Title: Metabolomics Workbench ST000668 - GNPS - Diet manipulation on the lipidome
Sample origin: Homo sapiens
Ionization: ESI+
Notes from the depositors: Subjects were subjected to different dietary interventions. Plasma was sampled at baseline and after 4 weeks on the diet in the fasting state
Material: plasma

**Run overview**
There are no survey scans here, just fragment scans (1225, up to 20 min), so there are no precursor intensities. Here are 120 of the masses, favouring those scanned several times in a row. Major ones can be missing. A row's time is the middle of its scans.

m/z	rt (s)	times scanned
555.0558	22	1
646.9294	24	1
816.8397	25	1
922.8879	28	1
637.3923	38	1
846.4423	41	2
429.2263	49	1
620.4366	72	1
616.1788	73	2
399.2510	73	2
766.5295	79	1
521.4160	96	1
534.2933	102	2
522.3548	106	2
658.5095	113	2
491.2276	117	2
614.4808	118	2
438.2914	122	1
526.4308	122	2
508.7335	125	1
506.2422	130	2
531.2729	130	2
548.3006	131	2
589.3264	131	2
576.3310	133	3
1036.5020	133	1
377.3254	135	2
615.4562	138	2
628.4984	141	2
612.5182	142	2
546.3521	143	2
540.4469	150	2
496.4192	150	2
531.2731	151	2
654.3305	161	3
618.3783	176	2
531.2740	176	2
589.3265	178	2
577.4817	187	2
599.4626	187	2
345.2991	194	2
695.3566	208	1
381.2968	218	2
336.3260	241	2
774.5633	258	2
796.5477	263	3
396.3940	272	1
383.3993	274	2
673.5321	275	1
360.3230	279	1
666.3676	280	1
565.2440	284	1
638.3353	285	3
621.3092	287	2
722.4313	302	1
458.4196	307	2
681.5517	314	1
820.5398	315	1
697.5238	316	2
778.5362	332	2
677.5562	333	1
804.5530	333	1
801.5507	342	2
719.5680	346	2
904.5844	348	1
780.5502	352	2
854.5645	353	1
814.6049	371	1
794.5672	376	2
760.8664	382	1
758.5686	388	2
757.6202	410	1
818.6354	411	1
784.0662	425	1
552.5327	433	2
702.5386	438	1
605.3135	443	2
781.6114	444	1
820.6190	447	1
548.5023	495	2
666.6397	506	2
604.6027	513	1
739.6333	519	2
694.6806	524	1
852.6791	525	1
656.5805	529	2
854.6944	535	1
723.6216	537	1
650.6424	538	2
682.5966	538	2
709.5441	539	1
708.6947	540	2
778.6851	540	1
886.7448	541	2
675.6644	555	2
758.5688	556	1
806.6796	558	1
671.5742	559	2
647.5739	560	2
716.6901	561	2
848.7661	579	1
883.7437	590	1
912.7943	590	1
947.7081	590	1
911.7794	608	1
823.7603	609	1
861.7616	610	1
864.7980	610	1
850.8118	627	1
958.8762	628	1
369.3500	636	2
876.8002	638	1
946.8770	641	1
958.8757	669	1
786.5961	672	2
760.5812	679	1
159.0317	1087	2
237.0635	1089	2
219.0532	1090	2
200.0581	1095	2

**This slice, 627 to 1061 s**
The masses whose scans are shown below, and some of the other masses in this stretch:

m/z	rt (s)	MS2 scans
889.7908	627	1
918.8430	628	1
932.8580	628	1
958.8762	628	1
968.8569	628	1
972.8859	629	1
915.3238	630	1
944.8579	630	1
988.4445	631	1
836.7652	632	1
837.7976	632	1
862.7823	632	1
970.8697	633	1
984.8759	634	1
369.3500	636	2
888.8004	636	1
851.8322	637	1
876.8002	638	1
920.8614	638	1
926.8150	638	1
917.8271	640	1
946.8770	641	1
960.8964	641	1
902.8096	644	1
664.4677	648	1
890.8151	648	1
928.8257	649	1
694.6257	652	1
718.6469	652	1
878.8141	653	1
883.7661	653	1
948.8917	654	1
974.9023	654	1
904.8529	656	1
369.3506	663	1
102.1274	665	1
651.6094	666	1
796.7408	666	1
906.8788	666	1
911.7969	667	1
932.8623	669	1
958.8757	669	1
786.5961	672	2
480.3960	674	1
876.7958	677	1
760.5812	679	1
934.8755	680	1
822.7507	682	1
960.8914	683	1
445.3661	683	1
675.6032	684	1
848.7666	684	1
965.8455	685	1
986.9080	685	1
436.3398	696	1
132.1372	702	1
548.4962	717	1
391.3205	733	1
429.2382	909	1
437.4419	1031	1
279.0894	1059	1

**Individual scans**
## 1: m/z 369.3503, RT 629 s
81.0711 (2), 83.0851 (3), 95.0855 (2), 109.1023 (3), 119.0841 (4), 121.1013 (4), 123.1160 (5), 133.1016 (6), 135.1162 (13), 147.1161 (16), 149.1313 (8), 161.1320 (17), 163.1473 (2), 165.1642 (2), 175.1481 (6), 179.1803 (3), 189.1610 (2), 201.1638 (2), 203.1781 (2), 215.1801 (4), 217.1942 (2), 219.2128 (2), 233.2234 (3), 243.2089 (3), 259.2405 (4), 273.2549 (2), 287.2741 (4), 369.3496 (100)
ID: The ion is C27H45+.

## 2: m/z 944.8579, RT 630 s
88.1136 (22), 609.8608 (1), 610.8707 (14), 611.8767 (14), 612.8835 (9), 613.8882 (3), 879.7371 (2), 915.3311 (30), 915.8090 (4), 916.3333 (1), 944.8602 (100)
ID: The ion is C60H114NO6+. This scan alone may not settle the call.

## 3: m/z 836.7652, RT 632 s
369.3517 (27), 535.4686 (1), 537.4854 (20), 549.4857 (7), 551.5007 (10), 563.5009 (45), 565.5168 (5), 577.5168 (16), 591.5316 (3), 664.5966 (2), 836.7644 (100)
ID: Level 3: TG 49:1 | C52H98O6 | [M+NH4]+.

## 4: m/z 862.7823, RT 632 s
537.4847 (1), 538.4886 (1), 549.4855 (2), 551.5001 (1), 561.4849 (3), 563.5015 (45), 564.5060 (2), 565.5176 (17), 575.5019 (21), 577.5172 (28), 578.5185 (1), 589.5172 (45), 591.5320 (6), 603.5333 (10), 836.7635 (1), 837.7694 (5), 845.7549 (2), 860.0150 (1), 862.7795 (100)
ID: triacylglycerol; TG 51:2; C54H100O6; [M+NH4]+. Only the total of carbons and double bonds is known.

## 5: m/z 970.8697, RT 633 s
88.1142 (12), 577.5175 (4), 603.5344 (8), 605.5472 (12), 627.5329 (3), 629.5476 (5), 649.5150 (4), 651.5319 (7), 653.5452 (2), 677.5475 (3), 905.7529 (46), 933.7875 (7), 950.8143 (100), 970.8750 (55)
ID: Assigned product ions: 605.5472 C39H73O4+, 603.5344 C39H71O4+. Tentative composition C62H116NO6+. Some main peaks are unassigned, so the spectrum may be mixed.

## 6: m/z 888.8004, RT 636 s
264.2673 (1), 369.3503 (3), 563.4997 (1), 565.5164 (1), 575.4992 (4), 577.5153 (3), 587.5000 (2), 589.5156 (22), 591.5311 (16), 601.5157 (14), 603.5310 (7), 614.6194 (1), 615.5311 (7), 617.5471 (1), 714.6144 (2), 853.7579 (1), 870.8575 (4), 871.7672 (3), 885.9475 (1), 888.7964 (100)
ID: triacylglycerol; TG 53:3; C56H102O6; [M+NH4]+.

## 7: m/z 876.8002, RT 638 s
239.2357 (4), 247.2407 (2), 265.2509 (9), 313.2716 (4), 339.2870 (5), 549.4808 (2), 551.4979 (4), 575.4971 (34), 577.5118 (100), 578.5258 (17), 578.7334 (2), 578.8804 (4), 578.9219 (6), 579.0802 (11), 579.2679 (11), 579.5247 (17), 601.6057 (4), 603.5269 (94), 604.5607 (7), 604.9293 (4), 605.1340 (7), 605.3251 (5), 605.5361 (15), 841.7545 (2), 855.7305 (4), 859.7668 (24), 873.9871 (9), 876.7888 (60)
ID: Tentative composition C55H106NO6+. This ion alone may not settle the call.

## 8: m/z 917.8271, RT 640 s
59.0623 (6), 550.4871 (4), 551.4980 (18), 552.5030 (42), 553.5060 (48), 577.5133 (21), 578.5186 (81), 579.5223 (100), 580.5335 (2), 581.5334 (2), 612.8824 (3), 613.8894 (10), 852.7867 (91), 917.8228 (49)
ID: Tentative composition C57H109N2O6+. This ion alone may not settle the call.

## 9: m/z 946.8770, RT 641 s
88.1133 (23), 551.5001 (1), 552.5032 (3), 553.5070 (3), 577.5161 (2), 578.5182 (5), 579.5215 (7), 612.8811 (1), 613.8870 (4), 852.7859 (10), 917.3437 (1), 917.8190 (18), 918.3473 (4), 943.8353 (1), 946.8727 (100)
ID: Tentative composition C60H116NO6+. This scan alone may not settle the call.

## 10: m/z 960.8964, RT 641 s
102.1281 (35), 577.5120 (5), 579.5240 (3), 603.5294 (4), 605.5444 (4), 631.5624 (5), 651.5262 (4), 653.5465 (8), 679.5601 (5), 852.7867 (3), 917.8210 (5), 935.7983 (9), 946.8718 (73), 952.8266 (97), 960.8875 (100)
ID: Tentative composition C61H118NO6+. This scan alone may not settle the call.

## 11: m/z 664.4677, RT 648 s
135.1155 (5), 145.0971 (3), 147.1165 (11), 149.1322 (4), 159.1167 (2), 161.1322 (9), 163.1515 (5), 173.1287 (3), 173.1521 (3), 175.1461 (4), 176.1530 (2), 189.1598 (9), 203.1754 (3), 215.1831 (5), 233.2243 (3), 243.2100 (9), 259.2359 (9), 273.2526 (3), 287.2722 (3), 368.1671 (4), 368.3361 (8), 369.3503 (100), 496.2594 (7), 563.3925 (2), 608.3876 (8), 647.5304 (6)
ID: Low-mass fragments fit 161.1322 C12H17+, 147.1165 C11H15+.

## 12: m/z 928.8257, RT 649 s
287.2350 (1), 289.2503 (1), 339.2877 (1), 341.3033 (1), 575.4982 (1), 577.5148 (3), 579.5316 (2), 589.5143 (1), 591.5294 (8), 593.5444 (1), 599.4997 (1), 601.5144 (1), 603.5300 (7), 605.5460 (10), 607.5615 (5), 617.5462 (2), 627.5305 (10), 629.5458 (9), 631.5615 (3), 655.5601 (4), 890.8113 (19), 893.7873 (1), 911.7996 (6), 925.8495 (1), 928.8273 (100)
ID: Assigned product ions: 911.7996 C59H107O6+, 890.8113 C56H108NO6+, 629.5458 C41H73O4+, 627.5305 C41H71O4+, 605.5460 C39H73O4+, 603.5300 C39H71O4+. The ion is C59H110NO6+. Likely class: Glycerolipids.

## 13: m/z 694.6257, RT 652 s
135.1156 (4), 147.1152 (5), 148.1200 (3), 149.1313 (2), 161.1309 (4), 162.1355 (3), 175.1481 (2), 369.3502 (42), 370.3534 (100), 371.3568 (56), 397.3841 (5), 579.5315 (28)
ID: Formula candidates: C42H84N3O2S+, score 0.35.

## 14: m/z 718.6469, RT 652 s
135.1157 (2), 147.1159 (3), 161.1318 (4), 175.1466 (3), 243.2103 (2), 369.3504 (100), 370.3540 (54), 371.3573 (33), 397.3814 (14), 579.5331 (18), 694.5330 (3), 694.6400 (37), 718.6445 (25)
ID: CE 22:4, C49H80O2, [M+NH4]+; cholesteryl ester by its class-specific fragments.

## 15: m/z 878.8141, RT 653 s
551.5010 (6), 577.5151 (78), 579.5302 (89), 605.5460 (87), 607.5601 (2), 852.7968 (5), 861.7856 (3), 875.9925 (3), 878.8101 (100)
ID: Assigned ions: 605.5460 C39H73O4+, 579.5302 C37H71O4+. Level 3: TG 52:1 | C55H104O6 | [M+NH4]+.

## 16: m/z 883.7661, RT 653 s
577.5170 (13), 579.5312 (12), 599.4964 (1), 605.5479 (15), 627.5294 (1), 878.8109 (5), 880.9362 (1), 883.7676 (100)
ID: Appears at about the same time as scan 15, and together they fit one molecule, C55H104O6, as [M+NH4]+ there and [M+Na]+ here. So this ion is probably C55H104NaO6+.

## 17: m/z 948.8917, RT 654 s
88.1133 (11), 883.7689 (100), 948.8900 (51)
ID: The ion is C60H118NO6+. This scan alone may not settle the call. Some main peaks are unassigned, so the spectrum may be mixed.

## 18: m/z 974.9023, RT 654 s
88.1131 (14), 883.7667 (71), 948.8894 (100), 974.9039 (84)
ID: Tentative composition C62H120NO6+. This scan alone may not settle the call.

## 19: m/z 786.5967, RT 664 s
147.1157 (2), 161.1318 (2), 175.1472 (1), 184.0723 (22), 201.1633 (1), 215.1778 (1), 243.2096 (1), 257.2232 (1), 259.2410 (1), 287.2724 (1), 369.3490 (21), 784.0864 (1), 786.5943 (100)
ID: Assigned ions: 369.3490 C27H45+, 184.0723 C5H15NO4P+, 161.1318 C12H17+. Fragments are those of a phosphatidylcholine. Mass fits PC 36:2, C44H84NO8P, as [M+H]+. Sum composition; the individual chains are not resolved.

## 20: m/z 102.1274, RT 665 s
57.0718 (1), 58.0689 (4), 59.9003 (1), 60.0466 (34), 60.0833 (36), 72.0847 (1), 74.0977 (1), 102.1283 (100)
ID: Tentative composition C6H16N+.

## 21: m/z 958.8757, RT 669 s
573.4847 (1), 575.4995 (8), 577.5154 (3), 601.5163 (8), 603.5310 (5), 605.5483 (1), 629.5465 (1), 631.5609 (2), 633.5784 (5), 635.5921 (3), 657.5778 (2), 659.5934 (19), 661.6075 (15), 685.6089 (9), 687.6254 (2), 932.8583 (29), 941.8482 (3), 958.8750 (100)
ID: Fragment formulas: 932.8583 C59H114NO6+, 685.6089 C45H81O4+, 659.5934 C43H79O4+. The ion is C61H116NO6+.

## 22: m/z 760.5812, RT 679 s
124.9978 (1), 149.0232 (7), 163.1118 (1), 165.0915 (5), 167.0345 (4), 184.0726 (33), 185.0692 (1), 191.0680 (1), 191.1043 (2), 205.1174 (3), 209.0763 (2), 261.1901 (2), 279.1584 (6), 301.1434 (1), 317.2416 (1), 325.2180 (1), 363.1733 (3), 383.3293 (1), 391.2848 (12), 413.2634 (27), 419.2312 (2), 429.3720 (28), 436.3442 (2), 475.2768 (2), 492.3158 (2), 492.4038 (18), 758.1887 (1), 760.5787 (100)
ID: Assigned product ions: 492.4038 C30H54NO4+, 413.2634 C19H42O7P+, 184.0726 C5H15NO4P+. Level 3: PC 34:1 | C42H82NO8P | [M+H]+.

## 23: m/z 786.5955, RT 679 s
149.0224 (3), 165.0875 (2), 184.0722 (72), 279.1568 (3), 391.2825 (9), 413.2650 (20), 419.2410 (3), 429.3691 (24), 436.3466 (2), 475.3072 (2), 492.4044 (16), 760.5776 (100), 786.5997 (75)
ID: Fragments are those of a phosphatidylcholine. Mass fits PC 36:2, C44H84NO8P, as [M+H]+.

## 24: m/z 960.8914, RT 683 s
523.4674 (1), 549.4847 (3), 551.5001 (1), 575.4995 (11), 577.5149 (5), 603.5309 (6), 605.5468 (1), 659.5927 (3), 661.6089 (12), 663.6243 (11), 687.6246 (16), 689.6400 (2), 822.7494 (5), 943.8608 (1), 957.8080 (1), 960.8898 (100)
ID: The ion is C61H118NO6+.

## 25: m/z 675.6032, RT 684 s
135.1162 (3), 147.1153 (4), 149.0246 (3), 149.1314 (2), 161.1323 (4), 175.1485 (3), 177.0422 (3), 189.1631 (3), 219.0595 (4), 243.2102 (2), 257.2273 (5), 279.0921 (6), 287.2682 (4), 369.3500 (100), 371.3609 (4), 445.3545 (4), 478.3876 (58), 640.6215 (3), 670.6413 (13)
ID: Likely the lipid CE 20:3 (C47H78O2, [M+H]+).

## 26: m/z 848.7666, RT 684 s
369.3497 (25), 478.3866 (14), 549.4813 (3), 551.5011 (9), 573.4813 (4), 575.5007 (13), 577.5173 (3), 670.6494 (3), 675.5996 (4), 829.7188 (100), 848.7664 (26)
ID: The ion is C53H102NO6+. Some main peaks are unassigned, so the spectrum may be mixed.

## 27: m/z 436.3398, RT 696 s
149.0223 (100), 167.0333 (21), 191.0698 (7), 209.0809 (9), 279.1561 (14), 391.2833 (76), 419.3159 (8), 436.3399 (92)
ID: Ion C26H46NO4+, likely [M+NH4]+ of C26H42O4; structure open.

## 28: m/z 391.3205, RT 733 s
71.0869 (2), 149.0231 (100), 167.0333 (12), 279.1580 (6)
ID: Ion C25H43O3+, likely [M+H]+ of C25H42O3; structure open.

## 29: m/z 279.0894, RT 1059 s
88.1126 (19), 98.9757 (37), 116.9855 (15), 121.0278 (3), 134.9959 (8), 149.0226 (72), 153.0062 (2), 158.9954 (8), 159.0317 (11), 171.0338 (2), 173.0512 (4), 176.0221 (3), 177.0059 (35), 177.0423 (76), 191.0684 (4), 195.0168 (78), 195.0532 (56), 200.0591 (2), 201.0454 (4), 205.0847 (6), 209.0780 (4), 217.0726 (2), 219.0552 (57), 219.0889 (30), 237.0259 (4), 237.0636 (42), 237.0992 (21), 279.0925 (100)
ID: Likely calcium adduct ion: CaC10H23O4S+.

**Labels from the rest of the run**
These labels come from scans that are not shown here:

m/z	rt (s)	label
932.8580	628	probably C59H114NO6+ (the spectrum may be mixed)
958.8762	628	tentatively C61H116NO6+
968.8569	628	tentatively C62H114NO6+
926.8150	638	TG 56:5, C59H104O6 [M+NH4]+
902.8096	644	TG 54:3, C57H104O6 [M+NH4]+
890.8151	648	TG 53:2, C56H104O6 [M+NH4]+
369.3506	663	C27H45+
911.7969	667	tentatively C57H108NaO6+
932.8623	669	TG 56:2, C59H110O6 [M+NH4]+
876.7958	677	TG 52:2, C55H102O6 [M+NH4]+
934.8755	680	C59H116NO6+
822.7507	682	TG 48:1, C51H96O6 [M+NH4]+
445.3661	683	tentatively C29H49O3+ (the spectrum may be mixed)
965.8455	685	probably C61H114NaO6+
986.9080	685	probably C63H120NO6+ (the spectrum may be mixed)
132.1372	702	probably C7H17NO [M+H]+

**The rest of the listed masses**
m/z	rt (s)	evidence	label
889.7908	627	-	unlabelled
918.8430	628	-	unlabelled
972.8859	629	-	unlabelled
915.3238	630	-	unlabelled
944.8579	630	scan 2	probably C60H114NO6+
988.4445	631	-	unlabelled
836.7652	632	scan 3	TG 49:1, C52H98O6 [M+NH4]+
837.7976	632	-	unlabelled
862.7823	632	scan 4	TG 51:2, C54H100O6 [M+NH4]+
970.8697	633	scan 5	tentatively C62H116NO6+ (the spectrum may be mixed)
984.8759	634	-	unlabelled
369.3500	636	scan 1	C27H45+
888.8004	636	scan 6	TG 53:3, C56H102O6 [M+NH4]+
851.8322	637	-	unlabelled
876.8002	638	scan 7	tentatively C55H106NO6+
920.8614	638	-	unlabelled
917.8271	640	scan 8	tentatively C57H109N2O6+
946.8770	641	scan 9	tentatively C60H116NO6+
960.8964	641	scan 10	tentatively C61H118NO6+
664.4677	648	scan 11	unlabelled
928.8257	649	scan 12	C59H110NO6+
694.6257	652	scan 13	unlabelled
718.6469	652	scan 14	CE 22:4, C49H80O2 [M+NH4]+
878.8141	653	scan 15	TG 52:1, C55H104O6 [M+NH4]+
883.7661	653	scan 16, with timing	probably [M+Na]+ of the molecule that gives 878.8141 (TG 52:1)
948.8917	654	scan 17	probably C60H118NO6+ (the spectrum may be mixed)
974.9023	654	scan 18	tentatively C62H120NO6+
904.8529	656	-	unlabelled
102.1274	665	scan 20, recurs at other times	tentatively C6H16N+ (perhaps background, or a peak's tail)
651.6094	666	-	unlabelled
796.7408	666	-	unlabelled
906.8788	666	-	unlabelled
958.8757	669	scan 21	C61H116NO6+
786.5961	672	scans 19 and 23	PC 36:2, C44H84NO8P [M+H]+
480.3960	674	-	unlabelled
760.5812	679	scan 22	PC 34:1, C42H82NO8P [M+H]+
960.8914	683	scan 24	C61H118NO6+
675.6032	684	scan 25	likely CE 20:3, C47H78O2 [M+H]+
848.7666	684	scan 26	probably C53H102NO6+ (the spectrum may be mixed)
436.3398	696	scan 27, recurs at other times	probably C26H42O4 [M+NH4]+ (perhaps background, or a peak's tail)
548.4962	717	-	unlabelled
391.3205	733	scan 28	probably C25H42O3 [M+H]+
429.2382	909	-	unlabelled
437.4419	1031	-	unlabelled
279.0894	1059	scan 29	probably a calcium adduct ion

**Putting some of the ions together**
- At 653 s, 2 masses probably come from one molecule, TG 52:1 (C55H104O6): 878.8141 [M+NH4]+ and 883.7661 [M+Na]+.